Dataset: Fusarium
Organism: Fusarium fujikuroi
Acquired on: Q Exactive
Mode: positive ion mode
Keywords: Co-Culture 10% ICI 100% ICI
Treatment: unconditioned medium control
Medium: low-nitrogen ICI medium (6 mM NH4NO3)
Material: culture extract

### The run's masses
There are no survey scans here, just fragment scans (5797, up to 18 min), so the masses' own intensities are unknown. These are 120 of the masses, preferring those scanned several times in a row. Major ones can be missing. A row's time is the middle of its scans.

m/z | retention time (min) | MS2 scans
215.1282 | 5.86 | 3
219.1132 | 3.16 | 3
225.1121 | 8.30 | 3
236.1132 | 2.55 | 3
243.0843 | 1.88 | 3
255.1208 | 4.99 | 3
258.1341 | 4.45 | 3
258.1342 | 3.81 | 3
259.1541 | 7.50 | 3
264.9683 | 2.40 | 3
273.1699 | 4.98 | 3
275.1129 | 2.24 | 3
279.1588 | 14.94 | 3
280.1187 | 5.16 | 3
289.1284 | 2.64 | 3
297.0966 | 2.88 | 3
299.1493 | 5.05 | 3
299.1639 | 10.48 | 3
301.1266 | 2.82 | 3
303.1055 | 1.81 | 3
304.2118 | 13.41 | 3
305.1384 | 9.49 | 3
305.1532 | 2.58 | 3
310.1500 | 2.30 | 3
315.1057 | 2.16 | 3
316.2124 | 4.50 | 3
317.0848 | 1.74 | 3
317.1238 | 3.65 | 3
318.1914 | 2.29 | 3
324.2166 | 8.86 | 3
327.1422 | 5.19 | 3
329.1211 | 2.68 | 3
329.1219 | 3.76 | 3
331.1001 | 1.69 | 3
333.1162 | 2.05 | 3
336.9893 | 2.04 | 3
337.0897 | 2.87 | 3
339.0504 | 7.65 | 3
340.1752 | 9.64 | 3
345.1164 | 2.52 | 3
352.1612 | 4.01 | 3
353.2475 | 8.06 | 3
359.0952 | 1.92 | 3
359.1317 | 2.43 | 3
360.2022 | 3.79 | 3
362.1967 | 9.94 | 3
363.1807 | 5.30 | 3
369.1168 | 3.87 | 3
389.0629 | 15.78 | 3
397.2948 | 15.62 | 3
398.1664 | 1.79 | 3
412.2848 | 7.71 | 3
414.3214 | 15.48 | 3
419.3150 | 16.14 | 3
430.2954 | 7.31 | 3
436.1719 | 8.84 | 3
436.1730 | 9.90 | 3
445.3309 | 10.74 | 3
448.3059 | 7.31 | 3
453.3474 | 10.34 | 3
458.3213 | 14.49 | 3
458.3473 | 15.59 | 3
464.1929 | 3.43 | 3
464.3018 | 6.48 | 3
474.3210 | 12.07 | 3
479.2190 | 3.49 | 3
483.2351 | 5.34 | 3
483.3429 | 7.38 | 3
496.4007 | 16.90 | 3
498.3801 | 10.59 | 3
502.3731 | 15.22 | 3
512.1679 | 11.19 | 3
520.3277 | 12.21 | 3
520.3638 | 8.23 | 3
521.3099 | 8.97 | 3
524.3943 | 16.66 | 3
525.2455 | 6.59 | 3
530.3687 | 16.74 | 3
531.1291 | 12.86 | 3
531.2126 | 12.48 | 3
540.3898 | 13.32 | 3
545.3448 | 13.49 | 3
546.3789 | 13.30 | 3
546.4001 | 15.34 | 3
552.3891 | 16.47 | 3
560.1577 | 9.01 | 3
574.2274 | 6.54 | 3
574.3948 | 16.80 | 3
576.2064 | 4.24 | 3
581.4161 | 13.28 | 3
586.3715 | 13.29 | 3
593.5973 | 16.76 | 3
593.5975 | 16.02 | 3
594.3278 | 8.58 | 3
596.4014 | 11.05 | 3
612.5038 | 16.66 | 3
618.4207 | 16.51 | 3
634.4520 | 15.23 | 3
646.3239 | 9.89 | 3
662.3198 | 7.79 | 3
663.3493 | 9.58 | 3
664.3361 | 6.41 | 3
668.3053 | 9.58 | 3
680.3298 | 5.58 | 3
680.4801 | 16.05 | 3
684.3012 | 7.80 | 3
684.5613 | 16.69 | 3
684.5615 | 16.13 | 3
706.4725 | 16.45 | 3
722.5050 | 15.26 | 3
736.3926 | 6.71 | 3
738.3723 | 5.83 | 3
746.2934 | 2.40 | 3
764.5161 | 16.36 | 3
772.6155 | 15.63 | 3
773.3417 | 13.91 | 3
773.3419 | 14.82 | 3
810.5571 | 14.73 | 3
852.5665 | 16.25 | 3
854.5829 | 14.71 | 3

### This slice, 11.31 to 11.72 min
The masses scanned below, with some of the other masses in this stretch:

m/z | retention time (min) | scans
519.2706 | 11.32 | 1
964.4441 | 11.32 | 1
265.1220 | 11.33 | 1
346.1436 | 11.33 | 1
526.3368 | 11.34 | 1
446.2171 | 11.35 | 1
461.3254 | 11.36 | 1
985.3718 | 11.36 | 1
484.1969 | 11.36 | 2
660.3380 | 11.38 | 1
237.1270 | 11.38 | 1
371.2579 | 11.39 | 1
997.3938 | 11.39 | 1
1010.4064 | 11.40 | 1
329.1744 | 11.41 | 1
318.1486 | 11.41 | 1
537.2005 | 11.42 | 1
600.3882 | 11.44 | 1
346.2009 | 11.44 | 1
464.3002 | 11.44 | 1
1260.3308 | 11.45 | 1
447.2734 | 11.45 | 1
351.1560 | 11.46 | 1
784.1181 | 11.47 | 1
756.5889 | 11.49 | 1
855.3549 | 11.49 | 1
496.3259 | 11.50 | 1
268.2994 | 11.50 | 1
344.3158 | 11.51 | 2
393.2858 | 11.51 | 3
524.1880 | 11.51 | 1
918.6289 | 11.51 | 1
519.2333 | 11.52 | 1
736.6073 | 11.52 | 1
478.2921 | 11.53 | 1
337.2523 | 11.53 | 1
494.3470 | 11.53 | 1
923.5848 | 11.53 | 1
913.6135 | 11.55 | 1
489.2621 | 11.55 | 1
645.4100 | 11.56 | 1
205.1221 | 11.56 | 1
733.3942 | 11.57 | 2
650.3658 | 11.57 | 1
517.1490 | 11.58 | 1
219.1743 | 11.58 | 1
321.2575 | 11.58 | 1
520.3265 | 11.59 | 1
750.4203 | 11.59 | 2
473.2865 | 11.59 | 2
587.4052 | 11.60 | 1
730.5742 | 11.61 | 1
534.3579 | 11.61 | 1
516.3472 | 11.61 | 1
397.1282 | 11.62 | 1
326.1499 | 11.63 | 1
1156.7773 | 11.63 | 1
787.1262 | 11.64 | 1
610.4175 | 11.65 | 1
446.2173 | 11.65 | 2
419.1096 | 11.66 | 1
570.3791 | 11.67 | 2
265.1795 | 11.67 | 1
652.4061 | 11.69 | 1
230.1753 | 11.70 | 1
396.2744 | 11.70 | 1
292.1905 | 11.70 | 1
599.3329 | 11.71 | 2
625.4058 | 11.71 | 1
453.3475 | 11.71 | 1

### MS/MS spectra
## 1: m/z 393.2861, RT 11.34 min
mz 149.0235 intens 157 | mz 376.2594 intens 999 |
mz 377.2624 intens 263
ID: Ion formula probably C21H37N4O3+. (p = 0.64).
Chance of each structure for C21H33N3O3 [M+NH4]+: CC(C)(C)C(=O)Nc1cc(NC(=O)C(C)(C)C)cc(NC(=O)C(C)(C)C)c1, p=0.25; other, p=0.75
Fragment ions: 149.0235 = C8H5O3+; 376.2594 = C21H34N3O3+ loss of NH3

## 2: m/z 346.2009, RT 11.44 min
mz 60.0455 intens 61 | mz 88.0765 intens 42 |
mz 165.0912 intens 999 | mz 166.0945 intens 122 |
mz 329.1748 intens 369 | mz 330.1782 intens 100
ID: Composition C20H28NO4+; not identified further. (p = 1.00).
Fragment ions: 165.0912 = C10H13O2+; 329.1748 = C20H25O4+ loss of NH3

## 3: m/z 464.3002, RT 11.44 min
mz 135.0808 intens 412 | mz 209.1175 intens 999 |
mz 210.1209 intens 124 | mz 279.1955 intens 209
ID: Ion C26H42NO6+, likely [M+NH4]+ of C26H38O6; structure open. (p = 0.99). Class: Benzene and substituted derivatives.
Fragment ions: 135.0808 = C9H11O+; 209.1175 = C12H17O3+; 279.1955 = C17H27O3+

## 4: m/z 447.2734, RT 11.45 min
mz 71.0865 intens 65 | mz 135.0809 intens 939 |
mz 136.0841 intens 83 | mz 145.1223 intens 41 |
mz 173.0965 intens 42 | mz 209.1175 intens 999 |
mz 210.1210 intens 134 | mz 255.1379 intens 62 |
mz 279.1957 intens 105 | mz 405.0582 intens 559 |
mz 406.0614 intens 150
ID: Elutes with scan 3, and together they fit one molecule, C26H38O6, as [M+NH4]+ there and [M+H]+ here. The ion is then C26H39O6+.
Fragment ions: 71.0865 = C5H11+; 135.0809 = C9H11O+; 145.1223 = C8H17O2+; 173.0965 = C12H13O+; 209.1175 = C12H17O3+; 255.1379 = C17H19O2+; 279.1957 = C17H27O3+

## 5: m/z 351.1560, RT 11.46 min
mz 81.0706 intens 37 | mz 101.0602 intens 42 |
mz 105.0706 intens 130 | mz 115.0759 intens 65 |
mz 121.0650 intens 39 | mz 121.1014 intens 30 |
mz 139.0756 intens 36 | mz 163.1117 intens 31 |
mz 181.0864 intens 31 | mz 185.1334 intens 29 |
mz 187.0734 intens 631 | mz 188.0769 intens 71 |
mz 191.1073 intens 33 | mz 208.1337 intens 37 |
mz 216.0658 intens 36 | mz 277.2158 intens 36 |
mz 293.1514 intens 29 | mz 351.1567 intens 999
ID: Ion formula probably C20H24NaO4+. A better scan would help confirm this. (p = 0.84).
Fragment ions: 81.0706 = C6H9+; 101.0602 = C5H9O2+; 105.0706 = C8H9+; 115.0759 = C6H11O2+; 121.0650 = C8H9O+; 121.1014 = C9H13+; 139.0756 = C8H11O2+; 163.1117 = C11H15O+; 181.0864 = C10H13O3+; 185.1334 = C14H17+; 187.0734 = C10H12NaO2+; 191.1073 = C12H15O2+; 293.1514 = C18H22NaO2+ loss of C2H2O2; 351.1567 = C20H24NaO4+ (precursor)

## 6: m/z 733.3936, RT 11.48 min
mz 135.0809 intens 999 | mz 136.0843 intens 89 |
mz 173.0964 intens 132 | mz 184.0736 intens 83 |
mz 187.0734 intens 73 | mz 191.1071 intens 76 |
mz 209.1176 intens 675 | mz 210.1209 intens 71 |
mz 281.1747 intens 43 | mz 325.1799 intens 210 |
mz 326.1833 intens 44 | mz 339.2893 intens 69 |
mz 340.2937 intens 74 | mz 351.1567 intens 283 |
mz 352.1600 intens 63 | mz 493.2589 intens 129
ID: [M+H]+ of C43H56O10; a weak lead is CC(C)(c1ccc(OCC(O)CO)cc1)c1ccc(OCC(O)CCCC(O)COc2ccc(C(C)(C)c3ccc(OCC(O)CO)cc3)cc2)cc1 or something close to it. (p = 0.50).
Fragment ions: 135.0809 = C9H11O+; 173.0964 = C12H13O+; 191.1071 = C12H15O2+; 209.1176 = C12H17O3+; 281.1747 = C16H25O4+; 325.1799 = C21H25O3+; 339.2893 = C21H39O3+; 493.2589 = C30H37O6+

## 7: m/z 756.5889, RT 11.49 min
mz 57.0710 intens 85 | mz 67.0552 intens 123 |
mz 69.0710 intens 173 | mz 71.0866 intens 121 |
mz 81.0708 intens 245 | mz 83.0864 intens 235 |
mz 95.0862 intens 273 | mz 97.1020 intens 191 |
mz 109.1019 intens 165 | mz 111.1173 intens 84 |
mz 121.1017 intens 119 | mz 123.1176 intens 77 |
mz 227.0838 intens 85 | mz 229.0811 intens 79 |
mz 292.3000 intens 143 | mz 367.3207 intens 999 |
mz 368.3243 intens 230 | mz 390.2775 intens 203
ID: Ion C43H83NO7P+, likely [M+H]+ of C43H82NO7P; structure open. (p = 0.98).
Fragment ions: 57.0710 = C4H9+; 67.0552 = C5H7+; 69.0710 = C5H9+; 71.0866 = C5H11+; 81.0708 = C6H9+; 83.0864 = C6H11+; 95.0862 = C7H11+; 97.1020 = C7H13+; 109.1019 = C8H13+; 111.1173 = C8H15+; 121.1017 = C9H13+; 123.1176 = C9H15+; 227.0838 = C11H16O3P+; 292.3000 = C20H38N+; 367.3207 = C23H43O3+; 390.2775 = C20H41NO4P+

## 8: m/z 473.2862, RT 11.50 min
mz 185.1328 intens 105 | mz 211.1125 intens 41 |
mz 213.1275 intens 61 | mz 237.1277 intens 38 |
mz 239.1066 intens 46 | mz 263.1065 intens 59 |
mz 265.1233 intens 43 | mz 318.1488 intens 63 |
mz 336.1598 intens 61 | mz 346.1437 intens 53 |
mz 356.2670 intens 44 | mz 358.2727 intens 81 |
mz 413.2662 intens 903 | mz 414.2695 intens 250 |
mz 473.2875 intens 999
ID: Ion C26H42NaO6+, likely [M+Na]+ of C26H42O6; structure open. (p = 0.96). Class: Steroids and steroid derivatives.
Fragment ions: 185.1328 = C14H17+; 211.1125 = C15H15O+; 213.1275 = C15H17O+; 237.1277 = C17H17O+; 239.1066 = C16H15O2+; 413.2662 = C24H38NaO4+ loss of C2H4O2; 473.2875 = C26H42NaO6+ (precursor)

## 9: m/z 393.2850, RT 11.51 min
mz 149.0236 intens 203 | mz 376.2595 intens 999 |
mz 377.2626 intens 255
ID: Ion formula probably C21H37N4O3+. (p = 0.64).
Chance of each structure for C21H33N3O3 [M+NH4]+: CC(C)(C)C(=O)Nc1cc(NC(=O)C(C)(C)C)cc(NC(=O)C(C)(C)C)c1, p=0.25; other, p=0.75
Fragment ions: 149.0236 = C8H5O3+; 376.2595 = C21H34N3O3+ loss of NH3

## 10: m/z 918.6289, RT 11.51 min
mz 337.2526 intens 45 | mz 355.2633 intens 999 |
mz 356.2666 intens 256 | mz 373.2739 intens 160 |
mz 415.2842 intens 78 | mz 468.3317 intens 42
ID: Composition C52H88NO12+; not identified further. This ion alone may not settle the call. (p = 0.94).
Fragment ions: 337.2526 = C24H33O+; 355.2633 = C24H35O2+; 373.2739 = C24H37O3+; 415.2842 = C26H39O4+; 468.3317 = C26H46NO6+

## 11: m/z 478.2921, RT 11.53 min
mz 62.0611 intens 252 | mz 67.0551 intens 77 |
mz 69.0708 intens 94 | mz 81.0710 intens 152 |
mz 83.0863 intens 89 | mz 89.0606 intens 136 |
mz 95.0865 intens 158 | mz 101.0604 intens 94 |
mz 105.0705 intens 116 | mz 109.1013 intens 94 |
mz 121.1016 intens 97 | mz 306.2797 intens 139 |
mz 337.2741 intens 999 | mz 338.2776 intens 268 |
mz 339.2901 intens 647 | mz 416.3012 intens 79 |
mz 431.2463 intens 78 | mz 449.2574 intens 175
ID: Level 3: LPE 18:2 | C23H44NO7P | [M+H]+.
Fragment ions: 62.0611 = C2H8NO+; 67.0551 = C5H7+; 69.0708 = C5H9+; 81.0710 = C6H9+; 83.0863 = C6H11+; 89.0606 = C4H9O2+; 95.0865 = C7H11+; 101.0604 = C5H9O2+; 105.0705 = C8H9+; 109.1013 = C8H13+; 121.1016 = C9H13+; 306.2797 = C20H36NO+; 337.2741 = C21H37O3+; 339.2901 = C21H39O3+

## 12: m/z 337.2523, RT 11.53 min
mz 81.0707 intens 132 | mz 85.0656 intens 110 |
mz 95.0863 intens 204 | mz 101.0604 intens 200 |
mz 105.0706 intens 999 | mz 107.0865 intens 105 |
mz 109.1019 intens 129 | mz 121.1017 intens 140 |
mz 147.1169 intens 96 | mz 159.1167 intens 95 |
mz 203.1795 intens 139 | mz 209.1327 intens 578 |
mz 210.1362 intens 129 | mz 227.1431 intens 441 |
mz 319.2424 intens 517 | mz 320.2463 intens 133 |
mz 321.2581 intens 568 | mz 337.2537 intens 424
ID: Composition C17H38O4P+; not identified further. May be an in-source fragment. (p = 0.96).
Fragment ions: 81.0707 = C6H9+; 85.0656 = C5H9O+; 95.0863 = C7H11+; 105.0706 = C8H9+; 107.0865 = C8H11+; 109.1019 = C8H13+; 121.1017 = C9H13+; 147.1169 = C11H15+; 159.1167 = C12H15+; 203.1795 = C15H23+; 319.2424 = C17H36O3P+ loss of H2O; 337.2537 = C17H38O4P+ (precursor)

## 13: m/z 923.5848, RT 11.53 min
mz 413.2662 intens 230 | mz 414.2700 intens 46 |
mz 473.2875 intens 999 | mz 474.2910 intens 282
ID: Elutes with scan 8, and together they fit one molecule, C26H42O6, as [M+Na]+ there and [2M+Na]+ here. That would make the ion C52H84NaO12+.
Fragment ions: 413.2662 = C24H38NaO4+

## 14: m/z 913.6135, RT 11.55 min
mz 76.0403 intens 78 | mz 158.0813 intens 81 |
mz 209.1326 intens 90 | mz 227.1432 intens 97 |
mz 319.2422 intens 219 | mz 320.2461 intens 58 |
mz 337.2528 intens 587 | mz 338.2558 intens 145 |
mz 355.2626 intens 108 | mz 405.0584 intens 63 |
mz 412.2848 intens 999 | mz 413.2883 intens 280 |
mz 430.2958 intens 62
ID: Composition C52H85N2O11+; not identified further. (p = 0.96).
Fragment ions: 76.0403 = C2H6NO2+; 158.0813 = C7H12NO3+; 209.1326 = C16H17+; 227.1432 = C16H19O+; 319.2422 = C24H31+; 337.2528 = C24H33O+; 355.2626 = C24H35O2+; 412.2848 = C26H38NO3+; 430.2958 = C26H40NO4+

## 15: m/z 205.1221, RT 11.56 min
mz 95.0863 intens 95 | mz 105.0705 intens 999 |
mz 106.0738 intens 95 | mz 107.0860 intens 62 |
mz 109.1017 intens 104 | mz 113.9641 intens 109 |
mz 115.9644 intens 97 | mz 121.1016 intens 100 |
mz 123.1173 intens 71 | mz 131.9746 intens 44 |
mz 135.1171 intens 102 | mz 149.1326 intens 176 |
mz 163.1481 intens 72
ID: Ion C13H17O2+, likely [M+H]+ of C13H16O2; structure open. (p = 0.90).
Chance of each structure for C13H16O2 [M+H]+: Phenethyl tiglate, CC=C(C)C(=O)OCCc1ccccc1, p=0.10; Phenethyl senecioate, CC(C)=CC(=O)OCCc1ccccc1, p=0.05; other, p=0.85
Fragment ions: 95.0863 = C7H11+; 105.0705 = C8H9+; 107.0860 = C8H11+ loss of C5H6O2; 109.1017 = C8H13+ loss of C5H4O2; 121.1016 = C9H13+ loss of C4H4O2; 123.1173 = C9H15+ loss of C4H2O2; 135.1171 = C10H15+ loss of C3H2O2; 149.1326 = C11H17+ loss of C2O2

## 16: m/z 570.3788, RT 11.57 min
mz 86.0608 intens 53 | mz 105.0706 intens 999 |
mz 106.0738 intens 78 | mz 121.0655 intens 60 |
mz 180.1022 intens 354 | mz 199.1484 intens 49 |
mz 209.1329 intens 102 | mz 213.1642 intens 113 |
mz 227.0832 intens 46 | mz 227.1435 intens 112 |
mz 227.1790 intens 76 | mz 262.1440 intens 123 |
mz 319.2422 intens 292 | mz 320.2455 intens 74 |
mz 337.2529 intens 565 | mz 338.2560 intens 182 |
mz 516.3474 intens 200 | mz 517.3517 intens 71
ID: [M+H]+ of C34H51NO6; a weak lead is COC(=O)C(Cc1ccccc1)NC(=O)CCC(C)C1CCC2C3C(O)CC4CC(O)CCC4(C)C3CC(O)C12C or something close to it. (p = 0.51).
Chance of each structure for C34H51NO6 [M+H]+: COC(=O)C(Cc1ccccc1)NC(=O)CCC(C)C1CCC2C3C(O)CC4CC(O)CCC4(C)C3CC(O)C12C, p=0.14; CC(CCC(=O)NCC(=O)OCCc1ccccc1)C1CCC2C3C(O)CC4CC(O)CCC4(C)C3CC(O)C12C (in silico), p=0.07; other, p=0.79
Fragment ions: 86.0608 = C4H8NO+; 105.0706 = C8H9+; 121.0655 = C8H9O+; 180.1022 = C10H14NO2+; 199.1484 = C15H19+; 209.1329 = C16H17+; 213.1642 = C16H21+; 227.1435 = C16H19O+; 227.1790 = C17H23+; 262.1440 = C15H20NO3+; 319.2422 = C24H31+; 337.2529 = C24H33O+; 516.3474 = C34H46NO3+ loss of 3 H2O

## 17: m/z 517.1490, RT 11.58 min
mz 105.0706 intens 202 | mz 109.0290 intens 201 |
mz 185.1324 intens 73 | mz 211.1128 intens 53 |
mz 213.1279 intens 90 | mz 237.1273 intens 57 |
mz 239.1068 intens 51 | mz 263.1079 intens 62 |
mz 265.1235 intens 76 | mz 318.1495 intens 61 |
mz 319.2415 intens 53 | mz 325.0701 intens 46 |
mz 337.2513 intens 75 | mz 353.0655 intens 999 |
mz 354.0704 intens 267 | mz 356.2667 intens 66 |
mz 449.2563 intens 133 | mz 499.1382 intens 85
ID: Ion C29H25O9+, likely [M+H]+ of C29H24O9; structure open. (p = 0.93).
Fragment ions: 105.0706 = C8H9+; 109.0290 = C6H5O2+; 185.1324 = C14H17+; 211.1128 = C15H15O+; 213.1279 = C15H17O+; 237.1273 = C17H17O+; 239.1068 = C16H15O2+; 263.1079 = C18H15O2+; 265.1235 = C18H17O2+; 325.0701 = C18H13O6+; 353.0655 = C19H13O7+; 499.1382 = C29H23O8+ loss of H2O

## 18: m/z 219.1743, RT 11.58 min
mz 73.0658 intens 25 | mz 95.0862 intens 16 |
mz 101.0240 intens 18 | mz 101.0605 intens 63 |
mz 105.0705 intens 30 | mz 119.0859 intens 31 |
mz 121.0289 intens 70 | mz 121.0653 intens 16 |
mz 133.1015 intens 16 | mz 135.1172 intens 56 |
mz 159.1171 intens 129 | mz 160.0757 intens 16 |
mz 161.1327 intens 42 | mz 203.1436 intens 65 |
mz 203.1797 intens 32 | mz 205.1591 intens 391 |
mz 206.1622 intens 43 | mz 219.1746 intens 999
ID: Composition C15H23O+; not identified further. (p = 1.00).
Chance of each structure for C15H24O2 [M+H-H2O]+: 2,6-di-tert-butyl-4-methoxyphenol, COc1cc(C(C)(C)C)c(O)c(C(C)(C)C)c1, p=0.12; 3,5-Di-tert-butyl-4-hydroxybenzyl alcohol, CC(C)(C)c1cc(CO)cc(C(C)(C)C)c1O, p=0.10; other, p=0.78
Fragment ions: 73.0658 = C4H9O+; 95.0862 = C7H11+; 105.0705 = C8H9+; 119.0859 = C9H11+; 121.0653 = C8H9O+ loss of C7H14; 133.1015 = C10H13+ loss of C5H10O; 135.1172 = C10H15+ loss of C5H8O; 159.1171 = C12H15+ loss of C3H8O; 161.1327 = C12H17+ loss of C3H6O; 203.1436 = C14H19O+ loss of CH4; 205.1591 = C14H21O+ loss of CH2; 219.1746 = C15H23O+ (precursor)

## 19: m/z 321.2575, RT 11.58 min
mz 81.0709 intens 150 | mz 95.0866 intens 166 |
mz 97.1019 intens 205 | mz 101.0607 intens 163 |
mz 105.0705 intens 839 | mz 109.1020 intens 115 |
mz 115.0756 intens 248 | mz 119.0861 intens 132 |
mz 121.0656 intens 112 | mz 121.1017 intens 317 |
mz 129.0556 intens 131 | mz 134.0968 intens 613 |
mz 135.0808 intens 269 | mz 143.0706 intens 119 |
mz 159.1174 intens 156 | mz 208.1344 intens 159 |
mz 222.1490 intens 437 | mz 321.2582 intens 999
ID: Small ions: 159.1174 C12H15+, 121.1017 C9H13+, 121.0656 C8H9O+, 119.0861 C9H11+, 109.1020 C8H13+, 105.0705 C8H9+, 101.0607 C5H9O2+, 97.1019 C7H13+, 95.0866 C7H11+, 81.0709 C6H9+.

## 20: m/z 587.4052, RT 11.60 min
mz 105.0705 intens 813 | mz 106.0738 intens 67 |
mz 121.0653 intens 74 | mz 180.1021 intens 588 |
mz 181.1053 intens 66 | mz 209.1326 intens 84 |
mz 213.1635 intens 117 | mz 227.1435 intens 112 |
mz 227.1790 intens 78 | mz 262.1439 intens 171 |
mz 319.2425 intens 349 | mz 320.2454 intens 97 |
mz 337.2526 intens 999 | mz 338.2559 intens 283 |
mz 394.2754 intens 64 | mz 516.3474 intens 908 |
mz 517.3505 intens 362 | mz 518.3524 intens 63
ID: Elutes with scan 16, and the two masses fit one molecule, C34H51NO6, as [M+H]+ there and [M+NH4]+ here. The ion is then C34H55N2O6+.
Chance of each structure for C34H51NO6 [M+NH4]+: COC(=O)C(Cc1ccccc1)NC(=O)CCC(C)C1CCC2C3C(O)CC4CC(O)CCC4(C)C3CC(O)C12C, p=0.06; CC(CCC(=O)NCC(=O)OCCc1ccccc1)C1CCC2C3C(O)CC4CC(O)CCC4(C)C3CC(O)C12C (in silico), p=0.05; other, p=0.89
Fragment ions: 105.0705 = C8H9+; 121.0653 = C8H9O+; 180.1021 = C10H14NO2+; 209.1326 = C16H17+; 213.1635 = C16H21+; 227.1435 = C16H19O+; 227.1790 = C17H23+; 262.1439 = C15H20NO3+; 319.2425 = C24H31+; 337.2526 = C24H33O+; 394.2754 = C26H36NO2+; 516.3474 = C34H46NO3+

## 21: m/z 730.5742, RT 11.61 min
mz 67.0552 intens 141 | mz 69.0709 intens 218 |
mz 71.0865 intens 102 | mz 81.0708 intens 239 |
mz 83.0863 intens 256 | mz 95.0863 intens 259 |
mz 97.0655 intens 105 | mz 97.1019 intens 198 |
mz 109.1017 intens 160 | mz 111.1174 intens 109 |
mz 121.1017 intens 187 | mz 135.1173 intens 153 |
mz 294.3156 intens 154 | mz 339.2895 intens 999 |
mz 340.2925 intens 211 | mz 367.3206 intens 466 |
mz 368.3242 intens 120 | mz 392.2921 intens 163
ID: Composition C41H81NO7P+; not identified further. (p = 1.00).
Fragment ions: 67.0552 = C5H7+; 69.0709 = C5H9+; 71.0865 = C5H11+; 81.0708 = C6H9+; 83.0863 = C6H11+; 95.0863 = C7H11+; 97.0655 = C6H9O+; 97.1019 = C7H13+; 109.1017 = C8H13+; 111.1174 = C8H15+; 121.1017 = C9H13+; 135.1173 = C10H15+; 294.3156 = C20H40N+; 339.2895 = C21H39O3+; 367.3206 = C23H43O3+; 392.2921 = C20H43NO4P+

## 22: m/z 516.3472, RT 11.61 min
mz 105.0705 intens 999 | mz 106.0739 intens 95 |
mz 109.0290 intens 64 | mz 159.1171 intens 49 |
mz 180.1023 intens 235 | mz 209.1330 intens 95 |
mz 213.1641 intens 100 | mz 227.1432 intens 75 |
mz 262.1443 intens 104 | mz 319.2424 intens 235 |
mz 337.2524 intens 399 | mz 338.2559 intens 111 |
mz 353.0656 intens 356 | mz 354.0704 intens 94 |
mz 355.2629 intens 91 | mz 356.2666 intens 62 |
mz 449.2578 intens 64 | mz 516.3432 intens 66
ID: Ion formula probably C34H46NO3+. This ion alone may not settle the call. (p = 0.66).
Fragment ions: 105.0705 = C8H9+; 109.0290 = C6H5O2+; 159.1171 = C12H15+; 180.1023 = C10H14NO2+; 209.1330 = C16H17+; 213.1641 = C16H21+; 227.1432 = C16H19O+; 262.1443 = C15H20NO3+; 319.2424 = C24H31+; 337.2524 = C24H33O+; 355.2629 = C24H35O2+; 516.3432 = C34H46NO3+ (precursor)

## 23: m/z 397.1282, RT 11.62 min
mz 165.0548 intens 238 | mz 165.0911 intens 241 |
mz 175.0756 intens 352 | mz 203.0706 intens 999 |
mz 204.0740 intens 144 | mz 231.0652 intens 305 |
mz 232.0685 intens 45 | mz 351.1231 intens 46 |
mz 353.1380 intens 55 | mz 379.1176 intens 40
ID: Composition C22H21O7+; not identified further. (p = 0.99).
Fragment ions: 165.0548 = C9H9O3+; 165.0911 = C10H13O2+; 175.0756 = C11H11O2+; 203.0706 = C12H11O3+; 231.0652 = C13H11O4+; 351.1231 = C21H19O5+ loss of CH2O2; 353.1380 = C21H21O5+ loss of CO2; 379.1176 = C22H19O6+ loss of H2O

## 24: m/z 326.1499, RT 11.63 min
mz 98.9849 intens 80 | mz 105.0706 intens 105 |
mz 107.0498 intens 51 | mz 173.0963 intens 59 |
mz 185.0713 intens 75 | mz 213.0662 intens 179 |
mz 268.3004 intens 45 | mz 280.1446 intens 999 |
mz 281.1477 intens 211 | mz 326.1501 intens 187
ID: Ion C18H20N3O3+, likely [M+H]+ of C18H19N3O3; structure open. (p = 0.98).
Chance of each structure for C18H19N3O3 [M+H]+: CCC(C)C(NC(=O)c1cc2c(cn1)[nH]c1ccccc12)C(=O)O, p=0.31; other, p=0.69
Fragment ions: 105.0706 = C8H9+; 107.0498 = C7H7O+; 173.0963 = C12H13O+; 185.0713 = C11H9N2O+; 213.0662 = C12H9N2O2+; 280.1446 = C17H18N3O+ loss of CH2O2; 326.1501 = C18H20N3O3+ (precursor)

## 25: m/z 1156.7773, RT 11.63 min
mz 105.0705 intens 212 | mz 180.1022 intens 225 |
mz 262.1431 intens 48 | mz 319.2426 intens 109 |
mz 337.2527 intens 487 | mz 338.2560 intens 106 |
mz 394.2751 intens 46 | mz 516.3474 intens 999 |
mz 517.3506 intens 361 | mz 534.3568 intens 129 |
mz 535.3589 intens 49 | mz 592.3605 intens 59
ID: Appears at about the same time as scan 16, and together they fit one molecule, C34H51NO6, as [M+H]+ there and [2M+NH4]+ here. The ion is then C68H106N3O12+.
Fragment ions: 105.0705 = C8H9+; 180.1022 = C10H14NO2+; 262.1431 = C15H20NO3+; 319.2426 = C24H31+; 337.2527 = C24H33O+; 394.2751 = C26H36NO2+

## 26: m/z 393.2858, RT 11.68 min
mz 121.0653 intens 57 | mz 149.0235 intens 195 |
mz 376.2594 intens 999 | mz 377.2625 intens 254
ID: Ion formula probably C21H37N4O3+. (p = 0.64).
Chance of each structure for C21H33N3O3 [M+NH4]+: CC(C)(C)C(=O)Nc1cc(NC(=O)C(C)(C)C)cc(NC(=O)C(C)(C)C)c1, p=0.25; other, p=0.75
Fragment ions: 121.0653 = C8H9O+; 149.0235 = C8H5O3+; 376.2594 = C21H34N3O3+ loss of NH3

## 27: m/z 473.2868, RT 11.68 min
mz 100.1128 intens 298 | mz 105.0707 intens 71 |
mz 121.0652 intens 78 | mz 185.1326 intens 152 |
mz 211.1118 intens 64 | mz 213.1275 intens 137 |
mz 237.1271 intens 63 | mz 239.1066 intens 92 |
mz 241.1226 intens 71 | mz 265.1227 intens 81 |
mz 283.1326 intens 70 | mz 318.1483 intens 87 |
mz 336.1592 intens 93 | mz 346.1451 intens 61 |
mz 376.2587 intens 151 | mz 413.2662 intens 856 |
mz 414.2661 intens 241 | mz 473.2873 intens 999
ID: Ion C26H42NaO6+, likely [M+Na]+ of C26H42O6; structure open. (p = 0.94). Class: Steroids and steroid derivatives.
Fragment ions: 105.0707 = C8H9+; 121.0652 = C8H9O+; 185.1326 = C14H17+; 211.1118 = C15H15O+; 213.1275 = C15H17O+; 239.1066 = C16H15O2+; 241.1226 = C16H17O2+; 283.1326 = C16H20NaO3+; 413.2662 = C24H38NaO4+ loss of C2H4O2; 473.2873 = C26H42NaO6+ (precursor)

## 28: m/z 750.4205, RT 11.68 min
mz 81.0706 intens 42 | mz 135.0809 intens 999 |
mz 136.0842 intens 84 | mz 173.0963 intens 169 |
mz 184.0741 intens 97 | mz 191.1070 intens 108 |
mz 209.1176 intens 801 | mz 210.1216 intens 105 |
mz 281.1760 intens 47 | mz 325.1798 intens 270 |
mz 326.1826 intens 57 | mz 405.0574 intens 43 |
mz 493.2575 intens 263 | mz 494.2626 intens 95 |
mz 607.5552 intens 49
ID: This mass peaks at the same time as that of scan 6, and together they fit one molecule, C43H56O10, as [M+H]+ there and [M+NH4]+ here. [M+NH4]+ of C43H56O10; a weak lead is CC(C)(c1ccc(OCC(O)CO)cc1)c1ccc(OCC(O)CCCC(O)COc2ccc(C(C)(C)c3ccc(OCC(O)CO)cc3)cc2)cc1 or something close to it. (p = 0.51).
Fragment ions: 81.0706 = C6H9+; 135.0809 = C9H11O+; 173.0963 = C12H13O+; 191.1070 = C12H15O2+; 209.1176 = C12H17O3+; 281.1760 = C16H25O4+; 325.1798 = C21H25O3+; 493.2575 = C30H37O6+

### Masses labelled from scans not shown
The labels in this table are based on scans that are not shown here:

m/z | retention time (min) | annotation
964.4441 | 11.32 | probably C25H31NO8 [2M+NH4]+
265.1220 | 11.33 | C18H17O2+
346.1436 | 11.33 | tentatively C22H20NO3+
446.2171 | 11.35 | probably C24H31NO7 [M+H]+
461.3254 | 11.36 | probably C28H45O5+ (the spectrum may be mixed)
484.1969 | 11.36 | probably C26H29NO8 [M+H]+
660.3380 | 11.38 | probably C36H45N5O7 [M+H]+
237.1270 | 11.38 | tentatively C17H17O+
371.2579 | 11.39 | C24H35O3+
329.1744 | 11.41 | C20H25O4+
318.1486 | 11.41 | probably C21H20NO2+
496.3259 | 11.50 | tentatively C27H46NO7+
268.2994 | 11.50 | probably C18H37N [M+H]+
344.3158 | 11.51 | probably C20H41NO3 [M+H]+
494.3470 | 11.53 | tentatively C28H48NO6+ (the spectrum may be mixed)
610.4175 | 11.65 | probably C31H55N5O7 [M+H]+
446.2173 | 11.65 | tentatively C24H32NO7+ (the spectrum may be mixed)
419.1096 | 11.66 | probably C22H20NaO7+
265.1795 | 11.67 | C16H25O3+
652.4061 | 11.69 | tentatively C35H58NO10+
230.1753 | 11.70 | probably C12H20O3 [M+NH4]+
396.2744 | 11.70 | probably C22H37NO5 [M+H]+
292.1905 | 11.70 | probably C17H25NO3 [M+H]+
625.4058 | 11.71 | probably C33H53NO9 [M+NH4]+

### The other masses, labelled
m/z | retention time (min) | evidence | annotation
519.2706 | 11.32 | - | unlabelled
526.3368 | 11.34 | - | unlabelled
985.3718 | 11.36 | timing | probably [2M+K]+ of the molecule that gives 964.4441 (C25H31NO8)
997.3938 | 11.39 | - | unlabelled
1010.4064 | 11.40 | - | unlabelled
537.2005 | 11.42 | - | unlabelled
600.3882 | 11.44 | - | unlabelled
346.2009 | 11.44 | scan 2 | C20H28NO4+
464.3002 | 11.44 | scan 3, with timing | probably [M+NH4]+ of the molecule that gives 447.2734 (C26H38O6)
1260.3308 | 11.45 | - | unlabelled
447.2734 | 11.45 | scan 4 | probably C26H38O6 [M+H]+
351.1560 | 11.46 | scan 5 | tentatively C20H24NaO4+
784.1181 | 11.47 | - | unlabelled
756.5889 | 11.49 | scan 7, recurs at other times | probably C43H82NO7P [M+H]+ (perhaps background, or a peak's tail)
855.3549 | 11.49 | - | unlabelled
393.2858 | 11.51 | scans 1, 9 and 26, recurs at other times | tentatively C21H37N4O3+ (perhaps background, or a peak's tail)
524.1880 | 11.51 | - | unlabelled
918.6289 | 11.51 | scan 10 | probably C52H88NO12+
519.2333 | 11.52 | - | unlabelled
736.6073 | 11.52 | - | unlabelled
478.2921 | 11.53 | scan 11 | LPE 18:2, C23H44NO7P [M+H]+
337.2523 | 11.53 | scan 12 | probably C17H38O4P+
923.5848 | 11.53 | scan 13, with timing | probably [2M+Na]+ of the molecule that gives 473.2865 (C26H42O6)
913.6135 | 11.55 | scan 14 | C52H85N2O11+
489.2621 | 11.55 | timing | probably [M+K]+ of the molecule that gives 473.2865 (C26H42O6)
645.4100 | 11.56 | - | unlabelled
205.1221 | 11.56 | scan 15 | probably C13H16O2 [M+H]+
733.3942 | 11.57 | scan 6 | tentatively CC(C)(c1ccc(OCC(O)CO)cc1)c1ccc(OCC(O)CCCC(O)COc2ccc(C(C)(C)c3ccc(OCC(O)CO)cc3)cc2)cc1 or an isomer, C43H56O10 [M+H]+
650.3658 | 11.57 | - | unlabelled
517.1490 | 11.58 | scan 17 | probably C29H24O9 [M+H]+
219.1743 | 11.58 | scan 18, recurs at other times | C15H23O+ (perhaps background, or a peak's tail)
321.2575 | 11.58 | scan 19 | unlabelled
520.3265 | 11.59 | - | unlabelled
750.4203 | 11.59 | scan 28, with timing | probably [M+NH4]+ of the molecule that gives 733.3942 (C43H56O10)
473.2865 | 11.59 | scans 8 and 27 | probably C26H42O6 [M+Na]+
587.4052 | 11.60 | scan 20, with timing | probably [M+NH4]+ of the molecule that gives 570.3791 (C34H51NO6)
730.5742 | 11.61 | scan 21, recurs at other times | C41H81NO7P+ (perhaps background, or a peak's tail)
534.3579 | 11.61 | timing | probably [M+H-2H2O]+ of the molecule that gives 570.3791 (C34H51NO6)
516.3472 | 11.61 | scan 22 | tentatively C34H46NO3+
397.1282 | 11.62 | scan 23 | C22H21O7+
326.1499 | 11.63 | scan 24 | probably C18H19N3O3 [M+H]+
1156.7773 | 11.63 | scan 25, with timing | probably [2M+NH4]+ of the molecule that gives 570.3791 (C34H51NO6)
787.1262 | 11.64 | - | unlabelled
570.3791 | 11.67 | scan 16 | tentatively COC(=O)C(Cc1ccccc1)NC(=O)CCC(C)C1CCC2C3C(O)CC4CC(O)CCC4(C)C3CC(O)C12C or an isomer, C34H51NO6 [M+H]+
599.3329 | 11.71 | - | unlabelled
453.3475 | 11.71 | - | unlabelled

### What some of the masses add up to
- At 11.32 min, 2 masses probably come from one molecule, C25H31NO8: 964.4441 [2M+NH4]+ and 985.3718 [2M+K]+.
- At 11.45 min, 2 masses probably come from one molecule, C26H38O6: 447.2734 [M+H]+ and 464.3002 [M+NH4]+.
- At 11.57 min, 2 masses probably come from one molecule, tentatively CC(C)(c1ccc(OCC(O)CO)cc1)c1ccc(OCC(O)CCCC(O)COc2ccc(C(C)(C)c3ccc(OCC(O)CO)cc3)cc2)cc1 or an isomer (C43H56O10): 733.3942 [M+H]+ and 750.4203 [M+NH4]+.
- At 11.59 min, 3 masses probably come from one molecule, C26H42O6: 473.2865 [M+Na]+, 489.2621 [M+K]+ and 923.5848 [2M+Na]+.
- At 11.67 min, 4 masses probably come from one molecule, tentatively COC(=O)C(Cc1ccccc1)NC(=O)CCC(C)C1CCC2C3C(O)CC4CC(O)CCC4(C)C3CC(O)C12C or an isomer (C34H51NO6): 570.3791 [M+H]+, 587.4052 [M+NH4]+, 534.3579 [M+H-2H2O]+ and 1156.7773 [2M+NH4]+.